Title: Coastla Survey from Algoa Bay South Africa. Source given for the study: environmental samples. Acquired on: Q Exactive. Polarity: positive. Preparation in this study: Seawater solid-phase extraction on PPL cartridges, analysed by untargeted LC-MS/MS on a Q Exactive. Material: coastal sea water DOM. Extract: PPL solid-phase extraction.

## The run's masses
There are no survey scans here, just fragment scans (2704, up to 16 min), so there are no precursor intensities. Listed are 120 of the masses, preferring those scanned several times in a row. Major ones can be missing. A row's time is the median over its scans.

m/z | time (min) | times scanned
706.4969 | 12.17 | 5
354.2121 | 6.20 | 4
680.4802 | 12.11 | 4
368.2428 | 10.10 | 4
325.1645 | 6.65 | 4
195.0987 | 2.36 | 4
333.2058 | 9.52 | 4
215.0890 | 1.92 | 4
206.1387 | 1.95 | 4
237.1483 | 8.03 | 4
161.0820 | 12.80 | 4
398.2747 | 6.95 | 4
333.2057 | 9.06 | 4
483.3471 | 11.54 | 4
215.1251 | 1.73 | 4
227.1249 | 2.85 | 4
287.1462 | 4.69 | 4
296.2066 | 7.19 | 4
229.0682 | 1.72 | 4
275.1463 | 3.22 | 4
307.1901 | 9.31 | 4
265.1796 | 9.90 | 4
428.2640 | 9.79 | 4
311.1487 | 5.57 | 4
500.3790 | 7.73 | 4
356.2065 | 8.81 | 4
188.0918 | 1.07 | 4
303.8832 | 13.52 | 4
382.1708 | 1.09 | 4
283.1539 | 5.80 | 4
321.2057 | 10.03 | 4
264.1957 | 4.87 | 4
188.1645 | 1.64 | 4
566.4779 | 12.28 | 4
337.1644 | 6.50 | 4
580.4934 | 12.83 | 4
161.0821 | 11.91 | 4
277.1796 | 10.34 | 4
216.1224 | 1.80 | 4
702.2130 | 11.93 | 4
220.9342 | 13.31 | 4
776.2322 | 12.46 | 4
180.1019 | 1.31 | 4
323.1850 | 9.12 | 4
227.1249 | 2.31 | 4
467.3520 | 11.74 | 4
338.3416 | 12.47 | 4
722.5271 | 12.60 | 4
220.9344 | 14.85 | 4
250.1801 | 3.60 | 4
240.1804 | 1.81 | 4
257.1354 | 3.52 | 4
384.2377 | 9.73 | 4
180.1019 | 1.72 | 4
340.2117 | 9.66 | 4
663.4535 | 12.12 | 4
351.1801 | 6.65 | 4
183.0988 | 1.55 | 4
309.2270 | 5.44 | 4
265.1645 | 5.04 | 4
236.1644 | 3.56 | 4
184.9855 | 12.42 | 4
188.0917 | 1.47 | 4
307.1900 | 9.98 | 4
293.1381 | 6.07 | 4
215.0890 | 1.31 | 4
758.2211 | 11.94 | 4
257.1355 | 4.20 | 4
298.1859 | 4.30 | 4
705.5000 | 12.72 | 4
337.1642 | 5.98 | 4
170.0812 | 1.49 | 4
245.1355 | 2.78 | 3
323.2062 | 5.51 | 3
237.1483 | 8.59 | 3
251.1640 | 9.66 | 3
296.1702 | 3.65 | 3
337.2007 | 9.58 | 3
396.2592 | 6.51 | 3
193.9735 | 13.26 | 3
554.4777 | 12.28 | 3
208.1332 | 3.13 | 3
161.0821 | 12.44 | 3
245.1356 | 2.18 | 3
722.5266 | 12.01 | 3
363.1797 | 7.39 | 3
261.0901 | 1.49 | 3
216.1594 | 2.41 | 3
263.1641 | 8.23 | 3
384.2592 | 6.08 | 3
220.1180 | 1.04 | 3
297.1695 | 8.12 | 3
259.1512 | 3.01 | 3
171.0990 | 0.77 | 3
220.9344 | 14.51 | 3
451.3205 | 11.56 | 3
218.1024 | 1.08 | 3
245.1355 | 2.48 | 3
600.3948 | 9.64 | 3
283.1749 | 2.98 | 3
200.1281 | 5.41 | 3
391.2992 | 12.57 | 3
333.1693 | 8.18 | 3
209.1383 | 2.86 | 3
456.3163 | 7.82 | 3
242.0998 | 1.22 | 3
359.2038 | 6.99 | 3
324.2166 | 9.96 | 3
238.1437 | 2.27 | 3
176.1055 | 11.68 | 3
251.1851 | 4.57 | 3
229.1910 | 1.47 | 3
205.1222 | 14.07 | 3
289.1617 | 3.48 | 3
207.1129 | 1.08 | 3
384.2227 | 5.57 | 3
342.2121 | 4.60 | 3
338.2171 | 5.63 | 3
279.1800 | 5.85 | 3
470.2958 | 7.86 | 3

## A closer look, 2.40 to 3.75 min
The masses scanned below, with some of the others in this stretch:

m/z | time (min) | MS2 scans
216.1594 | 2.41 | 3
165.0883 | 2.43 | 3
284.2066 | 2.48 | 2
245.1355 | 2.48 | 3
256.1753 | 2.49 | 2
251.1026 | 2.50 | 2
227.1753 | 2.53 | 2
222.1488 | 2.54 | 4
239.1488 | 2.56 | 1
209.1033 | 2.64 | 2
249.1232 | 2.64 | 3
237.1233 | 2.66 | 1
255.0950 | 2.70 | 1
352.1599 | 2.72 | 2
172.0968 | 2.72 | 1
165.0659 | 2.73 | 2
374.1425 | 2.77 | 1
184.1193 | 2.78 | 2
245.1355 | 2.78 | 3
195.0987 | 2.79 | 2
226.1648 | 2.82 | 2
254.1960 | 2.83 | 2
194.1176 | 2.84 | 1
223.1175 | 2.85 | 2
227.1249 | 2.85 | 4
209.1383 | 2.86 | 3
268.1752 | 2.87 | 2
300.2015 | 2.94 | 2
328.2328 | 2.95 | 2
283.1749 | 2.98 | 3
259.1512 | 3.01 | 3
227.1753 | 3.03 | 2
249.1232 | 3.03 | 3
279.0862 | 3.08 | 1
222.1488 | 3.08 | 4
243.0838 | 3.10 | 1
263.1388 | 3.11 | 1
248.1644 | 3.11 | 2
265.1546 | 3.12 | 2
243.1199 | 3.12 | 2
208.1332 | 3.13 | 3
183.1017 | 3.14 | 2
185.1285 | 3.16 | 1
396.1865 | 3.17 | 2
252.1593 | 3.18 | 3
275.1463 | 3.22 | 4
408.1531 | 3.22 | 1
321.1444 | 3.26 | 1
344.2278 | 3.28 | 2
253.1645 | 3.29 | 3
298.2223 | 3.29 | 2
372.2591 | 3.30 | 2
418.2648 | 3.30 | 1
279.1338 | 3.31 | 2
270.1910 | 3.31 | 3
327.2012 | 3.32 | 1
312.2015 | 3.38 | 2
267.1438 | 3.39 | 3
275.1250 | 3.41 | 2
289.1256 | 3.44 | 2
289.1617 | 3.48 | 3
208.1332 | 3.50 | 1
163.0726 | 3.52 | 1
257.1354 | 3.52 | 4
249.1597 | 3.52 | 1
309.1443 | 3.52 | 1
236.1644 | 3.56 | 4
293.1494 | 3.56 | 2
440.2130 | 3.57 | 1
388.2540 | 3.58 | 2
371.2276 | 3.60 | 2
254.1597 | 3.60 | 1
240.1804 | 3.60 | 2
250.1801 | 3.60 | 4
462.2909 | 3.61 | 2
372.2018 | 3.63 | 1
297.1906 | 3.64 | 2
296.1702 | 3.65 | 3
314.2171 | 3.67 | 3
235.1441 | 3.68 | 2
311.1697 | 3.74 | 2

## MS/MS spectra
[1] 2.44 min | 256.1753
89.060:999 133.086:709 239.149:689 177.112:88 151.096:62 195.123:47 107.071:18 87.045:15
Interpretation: C10H22O6, seen as [M+NH4]+; assigned to pentaethylene glycol, OCCOCCOCCOCCOCCO. Estimated probability 0.91. Likely class: Organooxygen compounds.
Fragment ions: m/z 239.149 C10H23O6+ loss of NH3; m/z 195.123 C8H19O5+ (*OCCOCCOCCOCCO); m/z 177.112 C8H17O4+ (*CCOCCOCCOCCO); m/z 151.096 C6H15O4+ (*OCCOCCOCCO); m/z 89.060 C4H9O2+ (*CCOCCO)
Candidates for C10H22O6 [M+NH4]+, with the chance of each: pentaethylene glycol, OCCOCCOCCOCCOCCO: 0.91; something else: 0.09

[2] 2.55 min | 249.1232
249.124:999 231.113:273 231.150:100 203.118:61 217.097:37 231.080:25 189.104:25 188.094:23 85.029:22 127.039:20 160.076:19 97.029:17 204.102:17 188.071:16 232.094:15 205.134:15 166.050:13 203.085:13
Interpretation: Ion formula C13H17N2O3+; adduct and structure open. Estimated probability 0.92.
Fragment ions: m/z 249.124 precursor; m/z 231.113 C13H15N2O2+ loss of H2O; m/z 217.097 C12H13N2O2+ loss of CH4O; m/z 205.134 C12H17N2O+ loss of CO2; m/z 204.102 C12H14NO2+ loss of CH3NO; m/z 203.118 C12H15N2O+ loss of CH2O2; m/z 188.071 C11H10NO2+ loss of C2H7NO; m/z 166.050 C8H8NO3+ loss of C5H9N; m/z 160.076 C10H10NO+ loss of C3H7NO2; m/z 127.039 C6H7O3+; m/z 97.029 C5H5O2+; m/z 85.029 C4H5O2+

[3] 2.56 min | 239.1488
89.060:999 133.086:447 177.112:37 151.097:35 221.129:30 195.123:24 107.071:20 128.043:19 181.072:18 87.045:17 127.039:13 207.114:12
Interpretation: Elutes with scan 1, and together they fit one molecule, C10H22O6, as [M+NH4]+ there and [M+H]+ here. The ion is then C10H23O6+.
Fragment ions: m/z 89.060 C4H9O2+

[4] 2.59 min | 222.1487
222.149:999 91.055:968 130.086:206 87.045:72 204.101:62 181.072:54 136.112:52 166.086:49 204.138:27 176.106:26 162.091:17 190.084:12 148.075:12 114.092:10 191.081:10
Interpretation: Ion formula C13H20NO2+; adduct and structure open. Estimated probability 1.00.
Fragment ions: m/z 222.149 precursor; m/z 166.086 C9H12NO2+ loss of C4H8; m/z 136.112 C9H14N+ loss of C4H6O2; m/z 130.086 C6H12NO2+ loss of C7H8; m/z 91.055 C7H7+; m/z 87.045 C4H7O2+

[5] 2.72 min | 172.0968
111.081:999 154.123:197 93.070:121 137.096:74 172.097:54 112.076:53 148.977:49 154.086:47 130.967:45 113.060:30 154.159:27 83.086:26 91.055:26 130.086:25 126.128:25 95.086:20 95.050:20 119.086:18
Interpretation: Ion formula C8H14NO3+; adduct and structure open. Estimated probability 1.00.
Fragment ions: m/z 172.097 precursor; m/z 154.086 C8H12NO2+ loss of H2O; m/z 112.076 C6H10NO+ loss of C2H4O2; m/z 111.081 C7H11O+ loss of CH3NO2; m/z 93.070 C7H9+ loss of CH5NO3

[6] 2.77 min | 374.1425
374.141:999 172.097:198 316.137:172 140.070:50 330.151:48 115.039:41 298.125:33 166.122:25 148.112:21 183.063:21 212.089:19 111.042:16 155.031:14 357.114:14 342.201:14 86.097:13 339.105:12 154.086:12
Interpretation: C14H25NNaO9+; most likely C14H25NO9 as [M+Na]+. No structure assigned. Another ion of the same compound would help confirm this. Estimated probability 0.74.
Fragment ions: m/z 374.141 precursor; m/z 316.137 C12H23NNaO7+ loss of C2H2O2; m/z 212.089 C8H15NNaO4+; m/z 183.063 C7H12NaO4+; m/z 172.097 C8H14NO3+; m/z 166.122 C10H16NO+; m/z 155.031 C5H8NaO4+; m/z 154.086 C8H12NO2+; m/z 148.112 C10H14N+; m/z 140.070 C7H10NO2+; m/z 115.039 C5H7O3+; m/z 111.042 C4H8NaO2+; m/z 86.097 C5H12N+

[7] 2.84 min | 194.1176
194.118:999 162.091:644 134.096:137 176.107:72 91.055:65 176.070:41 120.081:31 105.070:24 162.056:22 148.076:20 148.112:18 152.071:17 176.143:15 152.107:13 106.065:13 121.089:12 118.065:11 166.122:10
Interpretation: C11H16NO2+; most likely C11H15NO2 as [M+H]+. No structure assigned. Estimated probability 0.89.
Fragment ions: m/z 194.118 precursor; m/z 176.107 C11H14NO+ loss of H2O; m/z 162.091 C10H12NO+ loss of CH4O; m/z 134.096 C9H12N+ loss of C2H4O2; m/z 120.081 C8H10N+ loss of C3H6O2; m/z 91.055 C7H7+

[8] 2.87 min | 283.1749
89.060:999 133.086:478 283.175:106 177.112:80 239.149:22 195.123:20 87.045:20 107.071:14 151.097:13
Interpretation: [M+H]+ of Hexaethylene glycol (C12H26O7); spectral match. O(CCOCCOCCO)CCOCCOCCO A positional isomer or stereoisomer could give the same spectrum.
Fragment ions: m/z 283.175 precursor; m/z 239.149 C10H23O6+ loss of C2H4O; m/z 195.123 C8H19O5+ (*OCCOCCOCCOCCO); m/z 177.112 C8H17O4+ (*CCOCCOCCOCCO); m/z 151.097 C6H15O4+ (*OCCOCCOCCO); m/z 89.060 C4H9O2+ (*CCOCCO); m/z 87.045 C4H7O2+

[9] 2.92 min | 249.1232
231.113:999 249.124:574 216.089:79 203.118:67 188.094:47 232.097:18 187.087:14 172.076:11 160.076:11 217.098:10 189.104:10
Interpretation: C13H17N2O3+; most likely C13H16N2O3 as [M+H]+. No structure assigned. Estimated probability 0.90.
Fragment ions: m/z 249.124 precursor; m/z 231.113 C13H15N2O2+ loss of H2O; m/z 203.118 C12H15N2O+ loss of CH2O2
Candidates for C13H16N2O3 [M+H]+, with the chance of each: Cc1c(N)c(O)c2c(C)c3n(c2c1O)CCC3O: 0.05; Cc1c(CO)c2c(n1C)C(=O)C=C(N(C)C)C2=O: 0.05; CC1=C(N2CC2)C(=O)C(CCO)=C(N2CC2)C1=O: 0.03; something else: 0.87

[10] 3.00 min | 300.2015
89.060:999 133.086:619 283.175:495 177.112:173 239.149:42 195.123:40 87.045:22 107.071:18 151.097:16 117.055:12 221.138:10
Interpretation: Appears at about the same time as scan 8, and the two masses fit one molecule, C12H26O7, as [M+H]+ there and [M+NH4]+ here. C12H26O7, seen as [M+NH4]+; assigned to Hexaethylene glycol, OCCOCCOCCOCCOCCOCCO. Estimated probability 0.95. Likely class: Organooxygen compounds.
Fragment ions: m/z 283.175 C12H27O7+ loss of NH3; m/z 239.149 C10H23O6+ (*OCCOCCOCCOCCOCCO); m/z 195.123 C8H19O5+ (*OCCOCCOCCOCCO); m/z 89.060 C4H9O2+ (*CCOCCO)
Candidates for C12H26O7 [M+NH4]+, with the chance of each: Hexaethylene glycol, OCCOCCOCCOCCOCCOCCO: 0.95; something else: 0.05

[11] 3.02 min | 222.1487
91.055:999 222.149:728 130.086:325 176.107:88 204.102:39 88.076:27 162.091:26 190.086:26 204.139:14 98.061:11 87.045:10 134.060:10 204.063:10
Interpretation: Ion formula C13H20NO2+; adduct and structure open. Estimated probability 1.00.
Fragment ions: m/z 222.149 precursor; m/z 176.107 C11H14NO+ loss of C2H6O; m/z 130.086 C6H12NO2+ loss of C7H8; m/z 91.055 C7H7+

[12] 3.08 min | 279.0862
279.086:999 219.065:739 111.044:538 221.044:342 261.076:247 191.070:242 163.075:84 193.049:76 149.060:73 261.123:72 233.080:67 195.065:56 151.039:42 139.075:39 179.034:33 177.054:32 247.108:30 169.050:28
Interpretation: Ion formula C14H15O6+; adduct and structure open. Estimated probability 1.00.
Fragment ions: m/z 279.086 precursor; m/z 261.076 C14H13O5+ loss of H2O; m/z 233.080 C13H13O4+ loss of CH2O2; m/z 221.044 C11H9O5+ loss of C3H6O; m/z 219.065 C12H11O4+ loss of C2H4O2; m/z 195.065 C10H11O4+ loss of C4H4O2; m/z 193.049 C10H9O4+ loss of C4H6O2; m/z 191.070 C11H11O3+ loss of C3H4O3; m/z 179.034 C9H7O4+; m/z 177.054 C10H9O3+; m/z 163.075 C10H11O2+; m/z 151.039 C8H7O3+; m/z 149.060 C9H9O2+; m/z 139.075 C8H11O2+; m/z 111.044 C6H7O2+

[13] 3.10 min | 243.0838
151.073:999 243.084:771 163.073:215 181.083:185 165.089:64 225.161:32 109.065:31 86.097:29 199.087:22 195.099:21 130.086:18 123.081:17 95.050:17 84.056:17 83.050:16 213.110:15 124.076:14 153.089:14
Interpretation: Formula candidates: C9H16NaO6+ 0.24.

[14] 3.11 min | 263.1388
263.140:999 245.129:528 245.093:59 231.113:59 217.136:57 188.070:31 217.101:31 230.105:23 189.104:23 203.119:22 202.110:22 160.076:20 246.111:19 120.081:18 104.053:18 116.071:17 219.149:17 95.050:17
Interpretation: Ion formula C14H19N2O3+; adduct and structure open. Estimated probability 1.00.
Fragment ions: m/z 263.140 precursor; m/z 245.129 C14H17N2O2+ loss of H2O; m/z 231.113 C13H15N2O2+ loss of CH4O; m/z 203.119 C12H15N2O+ loss of C2H4O2; m/z 188.070 C11H10NO2+ loss of C3H9NO

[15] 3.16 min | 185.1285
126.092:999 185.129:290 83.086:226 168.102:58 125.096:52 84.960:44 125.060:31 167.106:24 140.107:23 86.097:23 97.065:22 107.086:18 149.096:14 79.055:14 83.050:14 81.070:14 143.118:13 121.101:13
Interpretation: C9H17N2O2+; most likely C9H16N2O2 as [M+H]+. No structure assigned. Estimated probability 0.77.
Fragment ions: m/z 185.129 precursor; m/z 168.102 C9H14NO2+ loss of NH3; m/z 126.092 C7H12NO+ loss of C2H5NO; m/z 125.096 C8H13O+ loss of CH4N2O; m/z 83.086 C6H11+

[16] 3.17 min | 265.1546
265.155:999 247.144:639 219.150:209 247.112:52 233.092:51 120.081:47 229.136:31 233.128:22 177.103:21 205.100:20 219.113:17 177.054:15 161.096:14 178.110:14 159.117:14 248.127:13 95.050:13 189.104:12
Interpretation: Ion formula C14H21N2O3+; adduct and structure open. Estimated probability 1.00.
Fragment ions: m/z 265.155 precursor; m/z 247.144 C14H19N2O2+ loss of H2O; m/z 219.150 C13H19N2O+ loss of CH2O2; m/z 120.081 C8H10N+

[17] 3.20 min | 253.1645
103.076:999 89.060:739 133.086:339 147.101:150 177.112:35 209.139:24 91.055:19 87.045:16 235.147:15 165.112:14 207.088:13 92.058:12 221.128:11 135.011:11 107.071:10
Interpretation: [M+H]+ of C11H24O6, probably 2,5,8,11,14-Pentaoxahexadecan-16-ol, COCCOCCOCCOCCOCCO. Estimated probability 0.84. Likely class: Organooxygen compounds.
Fragment ions: m/z 147.101 C7H15O3+ (*CCOCCOCCOC); m/z 103.076 C5H11O2+ (*CCOCCOC); m/z 89.060 C4H9O2+
Candidates for C11H24O6 [M+H]+, with the chance of each: 2,5,8,11,14-Pentaoxahexadecan-16-ol, COCCOCCOCCOCCOCCO: 0.84; something else: 0.16

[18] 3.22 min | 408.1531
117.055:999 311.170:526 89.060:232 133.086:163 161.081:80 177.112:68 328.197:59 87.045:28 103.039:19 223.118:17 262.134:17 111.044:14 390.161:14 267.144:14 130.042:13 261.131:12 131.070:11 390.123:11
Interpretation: C13H30NO11S+; most likely C13H26O11S as [M+NH4]+. No structure assigned. Estimated probability 0.89.
Fragment ions: m/z 328.197 C13H30NO8+ loss of SO3; m/z 311.170 C13H27O8+ loss of H3NO3S; m/z 177.112 C8H17O4+; m/z 161.081 C7H13O4+; m/z 117.055 C5H9O3+; m/z 89.060 C4H9O2+
Candidates for C13H26O11S [M+NH4]+, with the chance of each: COC(=O)COCCOCCOCCOCCOCCOS(=O)(=O)O (in silico): 0.19; something else: 0.81

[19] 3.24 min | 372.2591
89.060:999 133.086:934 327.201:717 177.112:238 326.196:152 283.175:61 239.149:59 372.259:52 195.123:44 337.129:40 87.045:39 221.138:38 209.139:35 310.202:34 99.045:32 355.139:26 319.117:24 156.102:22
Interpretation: C16H38NO8+; most likely C16H34O8 as [M+NH4]+. No structure assigned. Estimated probability 0.94. Likely class: Organooxygen compounds.
Fragment ions: m/z 372.259 precursor; m/z 327.201 C14H31O8+ loss of C2H7N; m/z 283.175 C12H27O7+ loss of C4H11NO; m/z 239.149 C10H23O6+; m/z 195.123 C8H19O5+; m/z 177.112 C8H17O4+; m/z 89.060 C4H9O2+
Candidates for C16H34O8 [M+NH4]+, with the chance of each: CCOCCOCCOCCOCCOCCOCCOCCO: 0.20; something else: 0.80

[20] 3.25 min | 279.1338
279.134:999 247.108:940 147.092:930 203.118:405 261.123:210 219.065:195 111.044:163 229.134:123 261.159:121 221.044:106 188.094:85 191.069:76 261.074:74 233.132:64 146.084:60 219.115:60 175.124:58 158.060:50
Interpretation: C14H19N2O4+; most likely C14H18N2O4 as [M+H]+. No structure assigned. Estimated probability 0.77.
Fragment ions: m/z 279.134 precursor; m/z 261.123 C14H17N2O3+ loss of H2O; m/z 247.108 C13H15N2O3+ loss of CH4O; m/z 219.065 C12H11O4+ loss of C2H8N2; m/z 203.118 C12H15N2O+ loss of C2H4O3; m/z 175.124 C11H15N2+; m/z 158.060 C10H8NO+; m/z 147.092 C9H11N2+; m/z 111.044 C6H7O2+
Candidates for C14H18N2O4 [M+H]+, with the chance of each: alpha-ribazole, Cc1cc2ncn(C3OC(CO)C(O)C3O)c2cc1C: 0.26; something else: 0.74

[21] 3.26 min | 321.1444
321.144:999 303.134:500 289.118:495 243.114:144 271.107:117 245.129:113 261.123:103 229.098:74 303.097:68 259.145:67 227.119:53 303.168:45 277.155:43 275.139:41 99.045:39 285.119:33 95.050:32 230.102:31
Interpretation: Ion formula C16H21N2O5+; adduct and structure open. Estimated probability 1.00.
Fragment ions: m/z 321.144 precursor; m/z 303.134 C16H19N2O4+ loss of H2O; m/z 289.118 C15H17N2O4+ loss of CH4O; m/z 277.155 C15H21N2O3+ loss of CO2; m/z 275.139 C15H19N2O3+ loss of CH2O2; m/z 271.107 C15H15N2O3+; m/z 261.123 C14H17N2O3+ loss of C2H4O2; m/z 259.145 C15H19N2O2+ loss of CH2O3; m/z 245.129 C14H17N2O2+ loss of C2H4O3; m/z 229.098 C13H13N2O2+ loss of C3H8O3; m/z 227.119 C14H15N2O+ loss of C2H6O4; m/z 99.045 C5H7O2+; m/z 95.050 C6H7O+

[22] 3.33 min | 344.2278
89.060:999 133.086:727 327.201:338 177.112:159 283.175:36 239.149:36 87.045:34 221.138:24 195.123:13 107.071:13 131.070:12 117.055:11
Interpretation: C14H30O8, seen as [M+NH4]+; assigned to heptaethylene glycol, OCCOCCOCCOCCOCCOCCOCCO. Estimated probability 0.96.
Fragment ions: m/z 327.201 C14H31O8+ loss of NH3; m/z 177.112 C8H17O4+ (*CCOCCOCCOCCO); m/z 89.060 C4H9O2+ (*CCOCCO)
Candidates for C14H30O8 [M+NH4]+, with the chance of each: heptaethylene glycol, OCCOCCOCCOCCOCCOCCOCCO: 0.96; something else: 0.04

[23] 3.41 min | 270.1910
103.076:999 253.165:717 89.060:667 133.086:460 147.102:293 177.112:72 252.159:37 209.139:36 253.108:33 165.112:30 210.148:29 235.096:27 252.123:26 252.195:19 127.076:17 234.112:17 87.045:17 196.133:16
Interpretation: This mass peaks at the same time as that of scan 17, and the two masses fit one molecule, C11H24O6, as [M+H]+ there and [M+NH4]+ here. C11H24O6, seen as [M+NH4]+; assigned to 2,5,8,11,14-Pentaoxahexadecan-16-ol, COCCOCCOCCOCCOCCO. Estimated probability 0.95. Likely class: Organooxygen compounds.
Fragment ions: m/z 253.165 C11H25O6+ loss of NH3; m/z 177.112 C8H17O4+; m/z 147.102 C7H15O3+ (*CCOCCOCCOC); m/z 103.076 C5H11O2+ (*CCOCCOC); m/z 89.060 C4H9O2+
Candidates for C11H24O6 [M+NH4]+, with the chance of each: 2,5,8,11,14-Pentaoxahexadecan-16-ol, COCCOCCOCCOCCOCCO: 0.95; something else: 0.05

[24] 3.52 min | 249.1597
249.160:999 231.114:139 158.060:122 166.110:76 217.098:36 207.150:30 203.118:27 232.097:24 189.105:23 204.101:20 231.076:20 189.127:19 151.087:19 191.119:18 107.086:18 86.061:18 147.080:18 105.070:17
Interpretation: Best ion formula, uncertain: C14H21N2O2+.

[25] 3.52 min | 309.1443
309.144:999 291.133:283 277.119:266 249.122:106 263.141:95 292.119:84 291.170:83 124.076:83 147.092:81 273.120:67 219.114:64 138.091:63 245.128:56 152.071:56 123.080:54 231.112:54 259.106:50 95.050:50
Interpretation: Ion formula C15H21N2O5+; adduct and structure open. Estimated probability 0.98.
Fragment ions: m/z 309.144 precursor; m/z 292.119 C15H18NO5+ loss of NH3; m/z 291.133 C15H19N2O4+ loss of H2O; m/z 277.119 C14H17N2O4+ loss of CH4O; m/z 245.128 C14H17N2O2+ loss of CH2O2 + H2O; m/z 231.112 C13H15N2O2+ loss of C2H6O3; m/z 152.071 C8H10NO2+; m/z 147.092 C9H11N2+; m/z 138.091 C8H12NO+; m/z 124.076 C7H10NO+; m/z 123.080 C8H11O+; m/z 95.050 C6H7O+

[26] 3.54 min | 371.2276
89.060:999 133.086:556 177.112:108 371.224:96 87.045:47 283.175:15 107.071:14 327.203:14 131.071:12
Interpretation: C16H34O9, seen as [M+H]+; assigned to Octaethylene glycol, OCCOCCOCCOCCOCCOCCOCCOCCO. Estimated probability 0.92.
Fragment ions: m/z 371.224 precursor; m/z 177.112 C8H17O4+ (*CCOCCOCCOCCO); m/z 89.060 C4H9O2+ (*CCOCCO); m/z 87.045 C4H7O2+
Candidates for C16H34O9 [M+H]+, with the chance of each: Octaethylene glycol, OCCOCCOCCOCCOCCOCCOCCOCCO: 0.92; something else: 0.08

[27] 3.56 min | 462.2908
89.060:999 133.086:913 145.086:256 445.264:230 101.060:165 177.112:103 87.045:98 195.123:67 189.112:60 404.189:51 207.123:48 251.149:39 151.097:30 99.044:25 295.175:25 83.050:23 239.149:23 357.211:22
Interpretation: C19H44NO11+; most likely C19H40O11 as [M+NH4]+. No structure assigned. Estimated probability 0.99.
Fragment ions: m/z 445.264 C19H41O11+ loss of NH3; m/z 207.123 C9H19O5+; m/z 195.123 C8H19O5+; m/z 189.112 C9H17O4+; m/z 177.112 C8H17O4+; m/z 145.086 C7H13O3+; m/z 101.060 C5H9O2+; m/z 89.060 C4H9O2+; m/z 87.045 C4H7O2+

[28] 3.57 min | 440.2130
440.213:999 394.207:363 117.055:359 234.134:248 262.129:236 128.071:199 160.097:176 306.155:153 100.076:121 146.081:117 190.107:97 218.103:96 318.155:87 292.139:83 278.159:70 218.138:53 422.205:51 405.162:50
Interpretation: C18H34NO11+; most likely C18H33NO11 as [M+H]+. No structure assigned. Estimated probability 0.90. Likely class: Carboxylic acids and derivatives.
Fragment ions: m/z 440.213 precursor; m/z 394.207 C17H32NO9+ loss of CH2O2; m/z 318.155 C14H24NO7+; m/z 306.155 C13H24NO7+; m/z 292.139 C12H22NO7+; m/z 278.159 C12H24NO6+; m/z 262.129 C11H20NO6+; m/z 234.134 C10H20NO5+; m/z 218.138 C10H20NO4+; m/z 218.103 C9H16NO5+; m/z 190.107 C8H16NO4+; m/z 160.097 C7H14NO3+; m/z 146.081 C6H12NO3+; m/z 128.071 C6H10NO2+; m/z 117.055 C5H9O3+; m/z 100.076 C5H10NO+

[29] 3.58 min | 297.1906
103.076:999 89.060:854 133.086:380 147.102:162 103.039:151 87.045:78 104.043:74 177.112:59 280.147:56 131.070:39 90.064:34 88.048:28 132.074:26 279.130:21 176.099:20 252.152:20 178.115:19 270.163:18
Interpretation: C13H29O7+; most likely C13H28O7 as [M+H]+. No structure assigned. Estimated probability 0.97.
Fragment ions: m/z 177.112 C8H17O4+; m/z 147.102 C7H15O3+; m/z 103.076 C5H11O2+; m/z 103.039 C4H7O3+; m/z 89.060 C4H9O2+; m/z 87.045 C4H7O2+
Candidates for C13H28O7 [M+H]+, with the chance of each: hexaethylene glycol monomethyl ether, COCCOCCOCCOCCOCCOCCO: 0.46; something else: 0.54

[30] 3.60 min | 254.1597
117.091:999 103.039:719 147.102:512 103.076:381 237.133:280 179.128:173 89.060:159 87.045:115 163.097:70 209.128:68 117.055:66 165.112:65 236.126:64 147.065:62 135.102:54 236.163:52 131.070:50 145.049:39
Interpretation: C10H24NO6+; most likely C10H20O6 as [M+NH4]+. No structure assigned. Estimated probability 0.98. Likely class: Carboxylic acids and derivatives.
Fragment ions: m/z 237.133 C10H21O6+ loss of NH3; m/z 179.128 C8H19O4+ loss of C2H5NO2; m/z 165.112 C7H17O4+ loss of C3H7NO2; m/z 163.097 C7H15O4+ loss of C3H9NO2; m/z 147.102 C7H15O3+; m/z 135.102 C6H15O3+; m/z 131.070 C6H11O3+; m/z 117.091 C6H13O2+; m/z 117.055 C5H9O3+; m/z 103.076 C5H11O2+; m/z 103.039 C4H7O3+; m/z 89.060 C4H9O2+; m/z 87.045 C4H7O2+

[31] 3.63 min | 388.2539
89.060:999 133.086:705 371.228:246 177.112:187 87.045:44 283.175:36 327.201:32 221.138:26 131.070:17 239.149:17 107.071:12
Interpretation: Elutes with scan 26, and the two masses fit one molecule, C16H34O9, as [M+H]+ there and [M+NH4]+ here. C16H34O9, seen as [M+NH4]+; assigned to Octaethylene glycol, OCCOCCOCCOCCOCCOCCOCCOCCO. Estimated probability 0.91. Likely class: Organooxygen compounds.
Fragment ions: m/z 371.228 C16H35O9+ loss of NH3; m/z 177.112 C8H17O4+ (*CCOCCOCCOCCO); m/z 89.060 C4H9O2+ (*CCOCCO); m/z 87.045 C4H7O2+
Candidates for C16H34O9 [M+NH4]+, with the chance of each: Octaethylene glycol, OCCOCCOCCOCCOCCOCCOCCOCCO: 0.91; something else: 0.09

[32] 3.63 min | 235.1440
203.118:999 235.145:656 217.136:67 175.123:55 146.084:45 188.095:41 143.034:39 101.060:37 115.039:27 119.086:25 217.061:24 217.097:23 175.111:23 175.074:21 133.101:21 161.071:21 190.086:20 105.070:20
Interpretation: C13H19N2O2+; most likely C13H18N2O2 as [M+H]+. No structure assigned. Estimated probability 0.71.
Fragment ions: m/z 235.145 precursor; m/z 203.118 C12H15N2O+ loss of CH4O; m/z 175.123 C11H15N2+ loss of C2H4O2

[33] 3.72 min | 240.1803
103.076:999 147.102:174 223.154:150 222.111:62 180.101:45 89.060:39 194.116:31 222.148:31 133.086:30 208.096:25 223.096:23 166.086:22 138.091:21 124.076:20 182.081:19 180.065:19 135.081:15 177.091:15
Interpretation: C10H22O5, seen as [M+NH4]+; assigned to Tetraglyme, COCCOCCOCCOCCOC. Estimated probability 0.93. Likely class: Organooxygen compounds.
Fragment ions: m/z 223.154 C10H23O5+ loss of NH3; m/z 147.102 C7H15O3+ (*CCOCCOCCOC); m/z 103.076 C5H11O2+ (*CCOCCOC)
Candidates for C10H22O5 [M+NH4]+, with the chance of each: Tetraglyme, COCCOCCOCCOCCOC: 0.93; something else: 0.07

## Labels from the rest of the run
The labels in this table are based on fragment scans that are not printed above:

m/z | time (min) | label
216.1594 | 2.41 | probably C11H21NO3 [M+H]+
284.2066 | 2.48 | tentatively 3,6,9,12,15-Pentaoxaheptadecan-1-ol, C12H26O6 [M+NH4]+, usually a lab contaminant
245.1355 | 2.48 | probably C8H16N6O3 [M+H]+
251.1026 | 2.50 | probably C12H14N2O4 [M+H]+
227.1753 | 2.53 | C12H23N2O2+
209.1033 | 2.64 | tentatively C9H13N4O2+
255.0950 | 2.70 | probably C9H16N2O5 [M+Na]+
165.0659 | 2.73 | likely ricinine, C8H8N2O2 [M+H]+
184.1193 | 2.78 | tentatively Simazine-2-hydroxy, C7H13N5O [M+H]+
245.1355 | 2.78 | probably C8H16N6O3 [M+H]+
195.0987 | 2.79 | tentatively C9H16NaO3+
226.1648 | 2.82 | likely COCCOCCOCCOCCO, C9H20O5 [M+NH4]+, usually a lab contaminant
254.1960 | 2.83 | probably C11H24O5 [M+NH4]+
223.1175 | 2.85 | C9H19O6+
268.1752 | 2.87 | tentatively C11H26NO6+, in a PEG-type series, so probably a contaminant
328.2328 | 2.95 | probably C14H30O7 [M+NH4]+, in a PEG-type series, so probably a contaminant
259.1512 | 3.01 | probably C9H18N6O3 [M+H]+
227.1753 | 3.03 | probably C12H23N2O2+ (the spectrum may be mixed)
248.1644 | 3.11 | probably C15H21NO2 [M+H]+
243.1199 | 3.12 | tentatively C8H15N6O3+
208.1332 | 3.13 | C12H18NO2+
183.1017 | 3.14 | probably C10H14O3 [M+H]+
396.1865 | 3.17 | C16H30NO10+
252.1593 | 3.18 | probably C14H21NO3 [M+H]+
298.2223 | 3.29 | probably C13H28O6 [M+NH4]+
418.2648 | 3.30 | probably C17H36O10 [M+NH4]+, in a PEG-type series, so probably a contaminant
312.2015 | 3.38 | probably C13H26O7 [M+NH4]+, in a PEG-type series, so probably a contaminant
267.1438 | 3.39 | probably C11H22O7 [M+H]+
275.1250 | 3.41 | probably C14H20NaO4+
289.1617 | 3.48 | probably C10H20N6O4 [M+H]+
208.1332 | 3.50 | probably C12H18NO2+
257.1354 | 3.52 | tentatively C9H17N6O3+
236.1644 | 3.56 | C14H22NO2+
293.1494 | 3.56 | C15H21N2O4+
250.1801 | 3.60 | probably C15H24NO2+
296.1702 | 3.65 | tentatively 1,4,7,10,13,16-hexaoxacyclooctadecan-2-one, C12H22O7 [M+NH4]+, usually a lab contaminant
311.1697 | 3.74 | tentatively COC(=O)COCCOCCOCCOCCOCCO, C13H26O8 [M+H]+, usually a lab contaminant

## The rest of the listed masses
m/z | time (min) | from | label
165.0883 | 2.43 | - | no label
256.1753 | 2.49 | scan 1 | pentaethylene glycol, C10H22O6 [M+NH4]+, usually a lab contaminant
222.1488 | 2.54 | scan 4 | C13H20NO2+
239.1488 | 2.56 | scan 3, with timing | probably [M+H]+ of the molecule that gives 256.1753 (pentaethylene glycol), usually a lab contaminant
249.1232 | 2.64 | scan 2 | C13H17N2O3+
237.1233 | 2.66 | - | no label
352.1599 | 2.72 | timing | probably [M+H]+ of the molecule that gives 374.1425 (C14H25NO9)
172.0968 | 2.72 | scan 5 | C8H14NO3+
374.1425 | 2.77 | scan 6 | probably C14H25NO9 [M+Na]+
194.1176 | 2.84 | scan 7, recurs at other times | probably C11H15NO2 [M+H]+ (perhaps background, or a peak's tail)
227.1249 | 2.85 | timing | probably [M+H-H2O]+ of the molecule that gives 245.1355 (C8H16N6O3)
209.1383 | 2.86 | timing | probably [M+H]+ of the molecule that gives 226.1648 (likely COCCOCCOCCOCCO), usually a lab contaminant
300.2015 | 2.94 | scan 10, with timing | probably [M+NH4]+ of the molecule that gives 283.1749 (putatively Hexaethylene glycol), usually a lab contaminant
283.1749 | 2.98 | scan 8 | putatively Hexaethylene glycol, C12H26O7 [M+H]+, usually a lab contaminant
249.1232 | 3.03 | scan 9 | probably C13H16N2O3 [M+H]+
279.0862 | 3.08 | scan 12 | C14H15O6+
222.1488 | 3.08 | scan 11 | C13H20NO2+
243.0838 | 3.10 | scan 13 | no label
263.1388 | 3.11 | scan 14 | C14H19N2O3+
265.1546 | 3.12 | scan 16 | C14H21N2O3+
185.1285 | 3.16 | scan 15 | probably C9H16N2O2 [M+H]+
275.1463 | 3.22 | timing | probably [M+Na]+ of the molecule that gives 253.1645 (likely 2,5,8,11,14-Pentaoxahexadecan-16-ol), usually a lab contaminant
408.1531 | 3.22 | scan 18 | probably C13H26O11S [M+NH4]+
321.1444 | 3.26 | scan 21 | C16H21N2O5+
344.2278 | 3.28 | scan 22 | heptaethylene glycol, C14H30O8 [M+NH4]+, usually a lab contaminant
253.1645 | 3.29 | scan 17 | likely 2,5,8,11,14-Pentaoxahexadecan-16-ol, C11H24O6 [M+H]+, usually a lab contaminant
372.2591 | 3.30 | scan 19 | probably C16H34O8 [M+NH4]+, in a PEG-type series, so probably a contaminant
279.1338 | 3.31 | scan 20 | probably C14H18N2O4 [M+H]+
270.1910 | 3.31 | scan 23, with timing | probably [M+NH4]+ of the molecule that gives 253.1645 (likely 2,5,8,11,14-Pentaoxahexadecan-16-ol), usually a lab contaminant
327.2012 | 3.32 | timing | probably [M+H]+ of the molecule that gives 344.2278 (heptaethylene glycol), usually a lab contaminant
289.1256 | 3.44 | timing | probably [M+Na]+ of the molecule that gives 267.1438 (C11H22O7)
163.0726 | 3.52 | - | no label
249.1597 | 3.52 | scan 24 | tentatively C14H21N2O2+
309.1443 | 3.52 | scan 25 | C15H21N2O5+
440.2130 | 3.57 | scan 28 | probably C18H33NO11 [M+H]+
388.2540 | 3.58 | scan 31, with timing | probably [M+NH4]+ of the molecule that gives 371.2276 (Octaethylene glycol), usually a lab contaminant
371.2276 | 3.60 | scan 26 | Octaethylene glycol, C16H34O9 [M+H]+, usually a lab contaminant
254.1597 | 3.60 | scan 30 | probably C10H20O6 [M+NH4]+, in a PEG-type series, so probably a contaminant
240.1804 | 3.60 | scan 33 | Tetraglyme, C10H22O5 [M+NH4]+, usually a lab contaminant
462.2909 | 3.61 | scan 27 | probably C19H40O11 [M+NH4]+, in a PEG-type series, so probably a contaminant
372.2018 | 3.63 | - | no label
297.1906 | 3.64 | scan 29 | probably C13H28O7 [M+H]+, in a PEG-type series, so probably a contaminant
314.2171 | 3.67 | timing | probably [M+NH4]+ of the molecule that gives 297.1906 (C13H28O7), in a PEG-type series, so probably a contaminant
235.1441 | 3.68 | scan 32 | probably C13H18N2O2 [M+H]+

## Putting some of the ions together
- At 2.49 min, 2 masses probably come from one molecule, pentaethylene glycol (C10H22O6), usually a lab contaminant: 256.1753 [M+NH4]+ and 239.1488 [M+H]+.
- At 2.77 min, 2 masses probably come from one molecule, C14H25NO9: 374.1425 [M+Na]+ and 352.1599 [M+H]+.
- At 2.78 min, 2 masses probably come from one molecule, C8H16N6O3: 245.1355 [M+H]+ and 227.1249 [M+H-H2O]+.
- At 2.82 min, 2 masses probably come from one molecule, likely COCCOCCOCCOCCO (C9H20O5), usually a lab contaminant: 226.1648 [M+NH4]+ and 209.1383 [M+H]+.
- At 2.98 min, 2 masses probably come from one molecule, putatively Hexaethylene glycol (C12H26O7), usually a lab contaminant: 283.1749 [M+H]+ and 300.2015 [M+NH4]+.
- At 3.28 min, 2 masses probably come from one molecule, heptaethylene glycol (C14H30O8), usually a lab contaminant: 344.2278 [M+NH4]+ and 327.2012 [M+H]+.
- At 3.29 min, 3 masses probably come from one molecule, likely 2,5,8,11,14-Pentaoxahexadecan-16-ol (C11H24O6), usually a lab contaminant: 253.1645 [M+H]+, 275.1463 [M+Na]+ and 270.1910 [M+NH4]+.
- At 3.39 min, 2 masses probably come from one molecule, C11H22O7: 267.1438 [M+H]+ and 289.1256 [M+Na]+.
- At 3.60 min, 2 masses probably come from one molecule, Octaethylene glycol (C16H34O9), usually a lab contaminant: 371.2276 [M+H]+ and 388.2540 [M+NH4]+.
- At 3.64 min, 2 masses probably come from one molecule, C13H28O7, in a PEG-type series, so probably a contaminant: 297.1906 [M+H]+ and 314.2171 [M+NH4]+.